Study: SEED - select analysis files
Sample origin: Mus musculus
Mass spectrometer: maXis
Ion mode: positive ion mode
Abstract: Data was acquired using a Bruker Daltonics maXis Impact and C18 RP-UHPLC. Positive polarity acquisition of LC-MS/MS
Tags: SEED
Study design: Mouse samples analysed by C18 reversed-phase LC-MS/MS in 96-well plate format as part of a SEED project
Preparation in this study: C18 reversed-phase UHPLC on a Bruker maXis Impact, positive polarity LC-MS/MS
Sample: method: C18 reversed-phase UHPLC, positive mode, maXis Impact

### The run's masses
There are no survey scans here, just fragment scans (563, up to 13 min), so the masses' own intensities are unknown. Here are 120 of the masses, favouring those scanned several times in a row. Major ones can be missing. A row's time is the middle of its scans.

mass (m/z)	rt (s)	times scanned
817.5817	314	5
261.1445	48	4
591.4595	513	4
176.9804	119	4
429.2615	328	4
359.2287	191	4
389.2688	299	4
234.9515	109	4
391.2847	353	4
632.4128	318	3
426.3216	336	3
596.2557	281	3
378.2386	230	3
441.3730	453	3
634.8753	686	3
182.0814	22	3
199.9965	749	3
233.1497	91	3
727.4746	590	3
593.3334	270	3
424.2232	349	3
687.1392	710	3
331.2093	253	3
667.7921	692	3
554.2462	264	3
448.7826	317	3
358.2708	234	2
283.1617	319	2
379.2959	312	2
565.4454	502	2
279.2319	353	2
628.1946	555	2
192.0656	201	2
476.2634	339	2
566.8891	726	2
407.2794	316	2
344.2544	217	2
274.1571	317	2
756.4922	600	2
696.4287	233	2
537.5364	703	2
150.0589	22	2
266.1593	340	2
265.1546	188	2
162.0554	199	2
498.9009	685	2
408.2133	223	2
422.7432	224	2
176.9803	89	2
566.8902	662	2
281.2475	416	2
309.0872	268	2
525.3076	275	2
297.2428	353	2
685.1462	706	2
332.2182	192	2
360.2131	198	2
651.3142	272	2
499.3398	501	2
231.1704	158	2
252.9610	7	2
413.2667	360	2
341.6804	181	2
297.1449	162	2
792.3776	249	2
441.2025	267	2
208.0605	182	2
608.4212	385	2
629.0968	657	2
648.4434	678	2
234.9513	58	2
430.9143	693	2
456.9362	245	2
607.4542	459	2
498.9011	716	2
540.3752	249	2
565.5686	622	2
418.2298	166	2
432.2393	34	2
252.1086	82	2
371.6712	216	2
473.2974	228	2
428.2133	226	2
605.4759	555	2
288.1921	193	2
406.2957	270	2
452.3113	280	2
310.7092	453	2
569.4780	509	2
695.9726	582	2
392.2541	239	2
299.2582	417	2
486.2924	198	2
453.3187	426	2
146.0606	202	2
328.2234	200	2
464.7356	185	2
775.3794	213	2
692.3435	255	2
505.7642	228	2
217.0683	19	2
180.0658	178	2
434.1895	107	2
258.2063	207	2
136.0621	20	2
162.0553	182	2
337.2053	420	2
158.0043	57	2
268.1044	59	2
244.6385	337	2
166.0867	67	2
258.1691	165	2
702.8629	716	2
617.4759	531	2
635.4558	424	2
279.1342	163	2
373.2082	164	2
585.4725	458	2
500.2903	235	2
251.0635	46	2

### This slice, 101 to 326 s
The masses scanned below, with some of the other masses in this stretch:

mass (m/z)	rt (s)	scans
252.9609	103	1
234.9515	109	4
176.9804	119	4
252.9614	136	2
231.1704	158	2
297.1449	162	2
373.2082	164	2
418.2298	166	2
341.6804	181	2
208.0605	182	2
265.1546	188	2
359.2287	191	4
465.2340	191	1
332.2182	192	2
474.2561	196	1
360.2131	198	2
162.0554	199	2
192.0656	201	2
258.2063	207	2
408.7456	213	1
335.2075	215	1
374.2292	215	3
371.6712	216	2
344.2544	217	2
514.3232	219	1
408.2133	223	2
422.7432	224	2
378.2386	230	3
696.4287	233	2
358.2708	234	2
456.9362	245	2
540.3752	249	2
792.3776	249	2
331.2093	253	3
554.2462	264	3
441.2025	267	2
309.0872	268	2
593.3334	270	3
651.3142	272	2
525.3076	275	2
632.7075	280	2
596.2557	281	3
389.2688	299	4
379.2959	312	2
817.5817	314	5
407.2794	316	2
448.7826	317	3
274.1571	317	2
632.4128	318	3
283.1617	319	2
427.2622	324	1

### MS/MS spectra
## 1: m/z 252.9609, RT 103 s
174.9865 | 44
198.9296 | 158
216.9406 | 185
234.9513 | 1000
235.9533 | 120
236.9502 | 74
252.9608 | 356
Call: Likely inorganic or metal-containing ion. Estimated probability 0.80.

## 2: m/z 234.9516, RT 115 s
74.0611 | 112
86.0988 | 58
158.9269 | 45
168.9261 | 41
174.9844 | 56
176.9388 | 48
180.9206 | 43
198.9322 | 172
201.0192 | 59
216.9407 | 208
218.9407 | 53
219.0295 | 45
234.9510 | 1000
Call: Likely inorganic or metal-containing ion. Estimated probability 0.80.

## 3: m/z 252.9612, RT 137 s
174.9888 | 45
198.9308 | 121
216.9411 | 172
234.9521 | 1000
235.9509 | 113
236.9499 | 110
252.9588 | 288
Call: Likely inorganic or metal-containing ion. Estimated probability 0.80.

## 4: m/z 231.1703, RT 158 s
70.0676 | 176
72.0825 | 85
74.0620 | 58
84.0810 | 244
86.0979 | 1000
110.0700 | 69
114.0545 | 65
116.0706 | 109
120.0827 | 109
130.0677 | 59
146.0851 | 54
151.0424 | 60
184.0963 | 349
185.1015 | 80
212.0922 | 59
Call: The ion is C11H23N2O3+. A better scan would help confirm this.

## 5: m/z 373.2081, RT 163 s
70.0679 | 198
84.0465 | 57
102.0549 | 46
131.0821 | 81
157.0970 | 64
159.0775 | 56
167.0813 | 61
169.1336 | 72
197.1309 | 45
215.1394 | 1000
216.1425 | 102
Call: Ion formula probably C16H29N4O6+. This ion alone may not settle the call. Estimated probability 0.83.
Assigned peaks:
215.1394 C10H19N2O3+
169.1336 C9H17N2O+
167.0813 C8H11N2O2+
159.0775 C6H11N2O3+
157.0970 C7H13N2O2+
131.0821 C5H11N2O2+
102.0549 C4H8NO2+

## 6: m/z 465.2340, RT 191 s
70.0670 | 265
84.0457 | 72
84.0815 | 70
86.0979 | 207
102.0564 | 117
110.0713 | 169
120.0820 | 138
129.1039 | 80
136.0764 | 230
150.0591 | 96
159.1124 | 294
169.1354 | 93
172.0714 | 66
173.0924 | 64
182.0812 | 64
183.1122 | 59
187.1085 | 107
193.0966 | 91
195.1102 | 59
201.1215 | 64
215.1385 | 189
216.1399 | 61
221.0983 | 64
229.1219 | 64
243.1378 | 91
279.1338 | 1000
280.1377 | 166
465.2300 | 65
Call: Ion formula probably C22H33N4O7+. Estimated probability 0.68.
Assigned peaks:
279.1338 C14H19N2O4+
195.1102 C5H15N4O4+
187.1085 C8H15N2O3+
182.0812 C9H12NO3+
173.0924 C7H13N2O3+
172.0714 C6H10N3O3+
159.1124 C7H15N2O2+
136.0764 C8H10NO+
120.0820 C8H10N+
110.0713 C5H8N3+
84.0815 C5H10N+
84.0457 C4H6NO+

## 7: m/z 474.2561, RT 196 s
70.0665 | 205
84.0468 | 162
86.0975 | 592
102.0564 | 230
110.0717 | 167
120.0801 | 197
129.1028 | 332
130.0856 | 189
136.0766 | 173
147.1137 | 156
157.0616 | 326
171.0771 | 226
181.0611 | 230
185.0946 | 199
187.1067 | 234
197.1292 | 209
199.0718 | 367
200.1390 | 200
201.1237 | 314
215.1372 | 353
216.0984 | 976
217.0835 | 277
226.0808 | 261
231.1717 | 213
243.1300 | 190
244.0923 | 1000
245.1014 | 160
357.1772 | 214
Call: C20H36N5O8+; most likely C20H35N5O8 as [M+H]+. No structure assigned. Estimated probability 0.94.
Chance of each structure for C20H35N5O8 [M+H]+:
7% CC(C)CC(NC(=O)C(CCC(=O)O)NC(=O)C(N)CC(N)=O)C(=O)NC(C(=O)O)C(C)C (in silico)
4% CCC(C)C(NC(=O)C(CCC(=O)O)NC(=O)C(N)CC(N)=O)C(=O)NC(C(=O)O)C(C)C (in silico)
89% none of these
Assigned peaks:
357.1772 C15H25N4O6+
245.1014 C9H15N3O5+•
243.1300 C6H19N4O6+
231.1717 C11H23N2O3+
217.0835 C8H13N2O5+
216.0984 C8H14N3O4+
201.1237 C9H17N2O3+
199.0718 C8H11N2O4+
197.1292 C10H17N2O2+
185.0946 C11H11N3+•
181.0611 C8H9N2O3+
171.0771 C7H11N2O3+
157.0616 C6H9N2O3+
147.1137 C6H15N2O2+
136.0766 C8H10NO+
129.1028 C6H13N2O+
110.0717 C5H8N3+
86.0975 C5H12N+

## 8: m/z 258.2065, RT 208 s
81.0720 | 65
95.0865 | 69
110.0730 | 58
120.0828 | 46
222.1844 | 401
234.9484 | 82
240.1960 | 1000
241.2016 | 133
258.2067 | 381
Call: C14H28NO3+; most likely C14H27NO3 as [M+H]+. No structure assigned. A better scan would help confirm this. Estimated probability 0.90.
Assigned peaks:
258.2067 precursor
240.1960 C14H26NO2+
95.0865 C7H11+

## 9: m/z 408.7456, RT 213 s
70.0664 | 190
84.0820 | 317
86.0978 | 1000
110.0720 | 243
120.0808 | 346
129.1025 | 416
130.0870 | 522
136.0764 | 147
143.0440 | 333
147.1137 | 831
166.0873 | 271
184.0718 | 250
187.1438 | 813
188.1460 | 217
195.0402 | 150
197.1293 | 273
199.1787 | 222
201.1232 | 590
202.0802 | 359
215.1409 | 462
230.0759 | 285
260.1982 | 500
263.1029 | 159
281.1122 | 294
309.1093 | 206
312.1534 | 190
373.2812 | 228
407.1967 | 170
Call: Low-mass fragments fit 166.0873 C9H12NO2+, 147.1137 C6H15N2O2+, 136.0764 C8H10NO+, 130.0870 C6H12NO2+, 129.1025 C6H13N2O+, 120.0808 C8H10N+. Possible markers: 120.0808 (phenylalanine immonium).

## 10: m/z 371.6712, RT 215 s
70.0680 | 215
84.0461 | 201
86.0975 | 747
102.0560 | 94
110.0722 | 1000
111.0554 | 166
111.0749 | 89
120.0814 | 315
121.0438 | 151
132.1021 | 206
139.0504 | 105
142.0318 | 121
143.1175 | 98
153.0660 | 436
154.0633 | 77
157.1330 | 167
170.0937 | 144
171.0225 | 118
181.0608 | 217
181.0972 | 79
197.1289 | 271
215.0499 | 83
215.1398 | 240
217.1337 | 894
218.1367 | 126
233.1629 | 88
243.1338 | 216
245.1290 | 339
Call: Low-mass fragments fit 139.0504 C6H7N2O2+, 132.1021 C6H14NO2+, 120.0814 C8H10N+, 111.0554 C5H7N2O+. Possible markers: 120.0814 (phenylalanine immonium).

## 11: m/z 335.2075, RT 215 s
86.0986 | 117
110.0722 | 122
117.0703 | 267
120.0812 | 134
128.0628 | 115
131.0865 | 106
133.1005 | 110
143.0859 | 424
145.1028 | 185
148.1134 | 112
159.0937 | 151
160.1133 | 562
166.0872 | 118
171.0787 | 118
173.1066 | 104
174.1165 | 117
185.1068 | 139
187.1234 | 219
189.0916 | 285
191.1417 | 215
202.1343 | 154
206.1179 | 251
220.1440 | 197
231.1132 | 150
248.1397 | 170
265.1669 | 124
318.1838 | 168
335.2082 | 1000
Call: C17H27N4O3+; most likely C17H26N4O3 as [M+H]+. No structure assigned. Estimated probability 0.75.
Assigned peaks:
335.2082 precursor
265.1669 C13H21N4O2+
248.1397 C13H18N3O2+
231.1132 C13H15N2O2+
206.1179 C12H16NO2+
202.1343 C12H16N3+
191.1417 C11H17N3+•
189.0916 C12H13O2+
187.1234 C12H15N2+
174.1165 C11H14N2+•
171.0787 C10H9N3+•
166.0872 C9H12NO2+
160.1133 C11H14N+
148.1134 C10H14N+
143.0859 C11H11+
131.0865 C10H11+
128.0628 C10H8+•
120.0812 C8H10N+
117.0703 C9H9+
110.0722 C5H8N3+

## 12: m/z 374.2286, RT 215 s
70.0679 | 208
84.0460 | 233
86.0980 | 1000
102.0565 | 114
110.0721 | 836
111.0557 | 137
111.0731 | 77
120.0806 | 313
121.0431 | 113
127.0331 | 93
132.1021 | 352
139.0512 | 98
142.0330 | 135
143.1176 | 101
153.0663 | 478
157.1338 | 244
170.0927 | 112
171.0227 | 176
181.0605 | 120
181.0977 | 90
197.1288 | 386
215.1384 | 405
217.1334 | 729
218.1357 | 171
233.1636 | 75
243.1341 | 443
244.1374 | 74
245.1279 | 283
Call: C17H32N3O6+; most likely C17H31N3O6 as [M+H]+. No structure assigned. Estimated probability 0.72.
Assigned peaks:
243.1341 C11H19N2O4+
197.1288 C10H17N2O2+
181.0977 C9H13N2O2+
181.0605 C8H9N2O3+
170.0927 C7H12N3O2+
157.1338 C8H17N2O+
153.0663 C7H9N2O2+
143.1176 C7H15N2O+
139.0512 C6H7N2O2+
132.1021 C6H14NO2+
120.0806 C8H10N+
111.0557 C5H7N2O+
110.0721 C5H8N3+

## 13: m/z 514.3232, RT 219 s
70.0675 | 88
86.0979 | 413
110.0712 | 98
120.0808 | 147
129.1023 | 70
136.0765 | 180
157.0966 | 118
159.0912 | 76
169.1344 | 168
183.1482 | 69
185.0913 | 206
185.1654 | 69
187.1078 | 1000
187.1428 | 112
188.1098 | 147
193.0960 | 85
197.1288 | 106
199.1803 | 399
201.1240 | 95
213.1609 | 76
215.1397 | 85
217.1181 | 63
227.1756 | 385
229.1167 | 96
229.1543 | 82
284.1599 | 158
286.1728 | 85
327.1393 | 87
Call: Ion formula probably C24H44N5O7+. This ion alone may not settle the call. Estimated probability 0.51.
Assigned peaks:
286.1728 C8H24N5O6+
227.1756 C12H23N2O2+
215.1397 C10H19N2O3+
213.1609 C11H21N2O2+
201.1240 C9H17N2O3+
199.1803 C11H23N2O+
197.1288 C10H17N2O2+
187.1078 C8H15N2O3+
185.1654 C10H21N2O+
185.0913 C6H11N5O2+•
169.1344 C9H17N2O+
136.0765 C8H10NO+
129.1023 C6H13N2O+
120.0808 C8H10N+
110.0712 C5H8N3+

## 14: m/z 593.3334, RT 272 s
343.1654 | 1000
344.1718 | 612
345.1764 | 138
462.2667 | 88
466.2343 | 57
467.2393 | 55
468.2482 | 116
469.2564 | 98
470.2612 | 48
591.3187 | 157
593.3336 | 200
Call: C33H45N4O6+; most likely C33H44N4O6 as [M+H]+. No structure assigned.

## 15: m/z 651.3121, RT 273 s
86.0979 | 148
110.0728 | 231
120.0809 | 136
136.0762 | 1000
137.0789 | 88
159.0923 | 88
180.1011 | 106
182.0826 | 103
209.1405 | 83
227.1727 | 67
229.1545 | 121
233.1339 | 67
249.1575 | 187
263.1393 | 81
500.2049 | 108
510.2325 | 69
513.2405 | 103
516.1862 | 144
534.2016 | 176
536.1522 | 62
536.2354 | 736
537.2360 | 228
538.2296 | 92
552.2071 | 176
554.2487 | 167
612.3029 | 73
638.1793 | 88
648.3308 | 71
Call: Low-mass fragments fit 159.0923 C10H11N2+, 136.0762 C8H10NO+, 120.0809 C8H10N+. Possible markers: 136.0762 (tyrosine immonium).

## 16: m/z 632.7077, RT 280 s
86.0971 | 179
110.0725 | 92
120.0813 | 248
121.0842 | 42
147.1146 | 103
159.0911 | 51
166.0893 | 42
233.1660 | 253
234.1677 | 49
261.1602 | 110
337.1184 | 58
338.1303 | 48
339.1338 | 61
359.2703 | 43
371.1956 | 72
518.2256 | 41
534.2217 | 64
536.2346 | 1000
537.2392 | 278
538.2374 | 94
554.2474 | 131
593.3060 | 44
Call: Low-mass fragments fit 120.0813 C8H10N+, 86.0971 C5H12N+. Possible markers: 120.0813 (phenylalanine immonium), 86.0971 (leucine or isoleucine immonium).

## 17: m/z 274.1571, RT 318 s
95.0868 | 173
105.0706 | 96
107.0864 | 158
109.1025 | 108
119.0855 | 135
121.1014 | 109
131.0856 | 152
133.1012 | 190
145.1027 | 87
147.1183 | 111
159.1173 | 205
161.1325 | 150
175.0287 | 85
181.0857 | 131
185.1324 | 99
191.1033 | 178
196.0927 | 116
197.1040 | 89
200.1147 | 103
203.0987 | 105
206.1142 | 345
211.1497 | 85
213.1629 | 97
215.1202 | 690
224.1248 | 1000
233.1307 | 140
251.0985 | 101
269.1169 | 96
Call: Low-mass fragments fit 159.1173 C12H15+, 133.1012 C10H13+, 131.0856 C10H11+, 121.1014 C9H13+, 119.0855 C9H11+, 107.0864 C8H11+, 105.0706 C8H9+.

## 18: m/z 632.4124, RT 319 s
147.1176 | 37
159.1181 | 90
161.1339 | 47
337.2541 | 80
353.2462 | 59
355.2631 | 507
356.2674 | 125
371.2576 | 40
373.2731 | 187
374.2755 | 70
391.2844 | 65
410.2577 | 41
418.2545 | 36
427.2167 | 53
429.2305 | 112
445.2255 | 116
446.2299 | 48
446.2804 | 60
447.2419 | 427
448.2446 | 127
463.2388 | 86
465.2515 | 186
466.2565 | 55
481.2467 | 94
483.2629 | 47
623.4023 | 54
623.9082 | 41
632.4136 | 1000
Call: Low-mass fragments fit 147.1176 C11H15+.

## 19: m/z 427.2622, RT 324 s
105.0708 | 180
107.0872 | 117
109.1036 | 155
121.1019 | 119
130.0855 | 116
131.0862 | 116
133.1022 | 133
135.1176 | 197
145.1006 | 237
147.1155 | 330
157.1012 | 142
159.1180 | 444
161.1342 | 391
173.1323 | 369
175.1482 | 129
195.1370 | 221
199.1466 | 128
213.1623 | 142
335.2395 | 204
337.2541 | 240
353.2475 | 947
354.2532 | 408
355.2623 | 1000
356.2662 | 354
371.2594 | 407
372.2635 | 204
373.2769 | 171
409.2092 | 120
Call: Low-mass fragments fit 159.1180 C12H15+, 157.1012 C12H13+, 135.1176 C10H15+, 133.1022 C10H13+, 131.0862 C10H11+, 121.1019 C9H13+, 105.0708 C8H9+.

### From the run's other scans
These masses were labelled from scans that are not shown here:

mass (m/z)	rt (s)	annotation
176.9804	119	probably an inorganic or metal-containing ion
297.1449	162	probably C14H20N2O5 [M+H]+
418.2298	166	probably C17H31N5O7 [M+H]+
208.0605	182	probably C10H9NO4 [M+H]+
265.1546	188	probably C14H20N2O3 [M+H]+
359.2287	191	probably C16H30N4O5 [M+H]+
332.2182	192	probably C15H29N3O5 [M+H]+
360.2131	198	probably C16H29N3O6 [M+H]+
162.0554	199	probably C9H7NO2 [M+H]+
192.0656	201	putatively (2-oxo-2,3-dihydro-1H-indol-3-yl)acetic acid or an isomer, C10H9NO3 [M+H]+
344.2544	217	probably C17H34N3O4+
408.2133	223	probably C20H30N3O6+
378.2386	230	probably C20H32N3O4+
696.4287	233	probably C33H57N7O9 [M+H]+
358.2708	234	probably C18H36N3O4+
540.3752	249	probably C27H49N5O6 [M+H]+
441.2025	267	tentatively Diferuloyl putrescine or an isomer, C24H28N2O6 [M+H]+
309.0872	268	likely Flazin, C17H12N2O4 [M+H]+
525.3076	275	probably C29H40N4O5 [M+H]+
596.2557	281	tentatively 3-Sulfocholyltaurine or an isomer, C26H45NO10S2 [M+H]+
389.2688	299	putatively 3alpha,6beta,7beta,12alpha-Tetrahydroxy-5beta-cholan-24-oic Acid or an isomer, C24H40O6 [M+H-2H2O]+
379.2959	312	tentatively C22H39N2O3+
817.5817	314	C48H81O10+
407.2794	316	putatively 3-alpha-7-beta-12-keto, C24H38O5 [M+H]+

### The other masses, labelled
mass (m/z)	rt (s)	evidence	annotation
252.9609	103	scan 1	probably an inorganic or metal-containing ion
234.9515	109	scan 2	probably an inorganic or metal-containing ion
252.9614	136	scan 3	probably an inorganic or metal-containing ion
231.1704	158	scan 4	probably C11H23N2O3+
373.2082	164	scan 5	tentatively C16H29N4O6+
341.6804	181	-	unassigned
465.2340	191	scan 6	tentatively C22H33N4O7+
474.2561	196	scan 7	probably C20H35N5O8 [M+H]+
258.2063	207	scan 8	probably C14H27NO3 [M+H]+
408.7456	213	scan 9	unassigned
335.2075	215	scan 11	probably C17H26N4O3 [M+H]+
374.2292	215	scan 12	probably C17H31N3O6 [M+H]+
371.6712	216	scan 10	unassigned
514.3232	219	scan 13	tentatively C24H44N5O7+
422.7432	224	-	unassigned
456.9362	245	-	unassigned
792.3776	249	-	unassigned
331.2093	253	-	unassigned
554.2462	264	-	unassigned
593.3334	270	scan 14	probably C33H44N4O6 [M+H]+
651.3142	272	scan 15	unassigned
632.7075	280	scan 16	unassigned
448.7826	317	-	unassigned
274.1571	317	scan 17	unassigned
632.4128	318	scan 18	unassigned
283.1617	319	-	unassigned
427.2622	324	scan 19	unassigned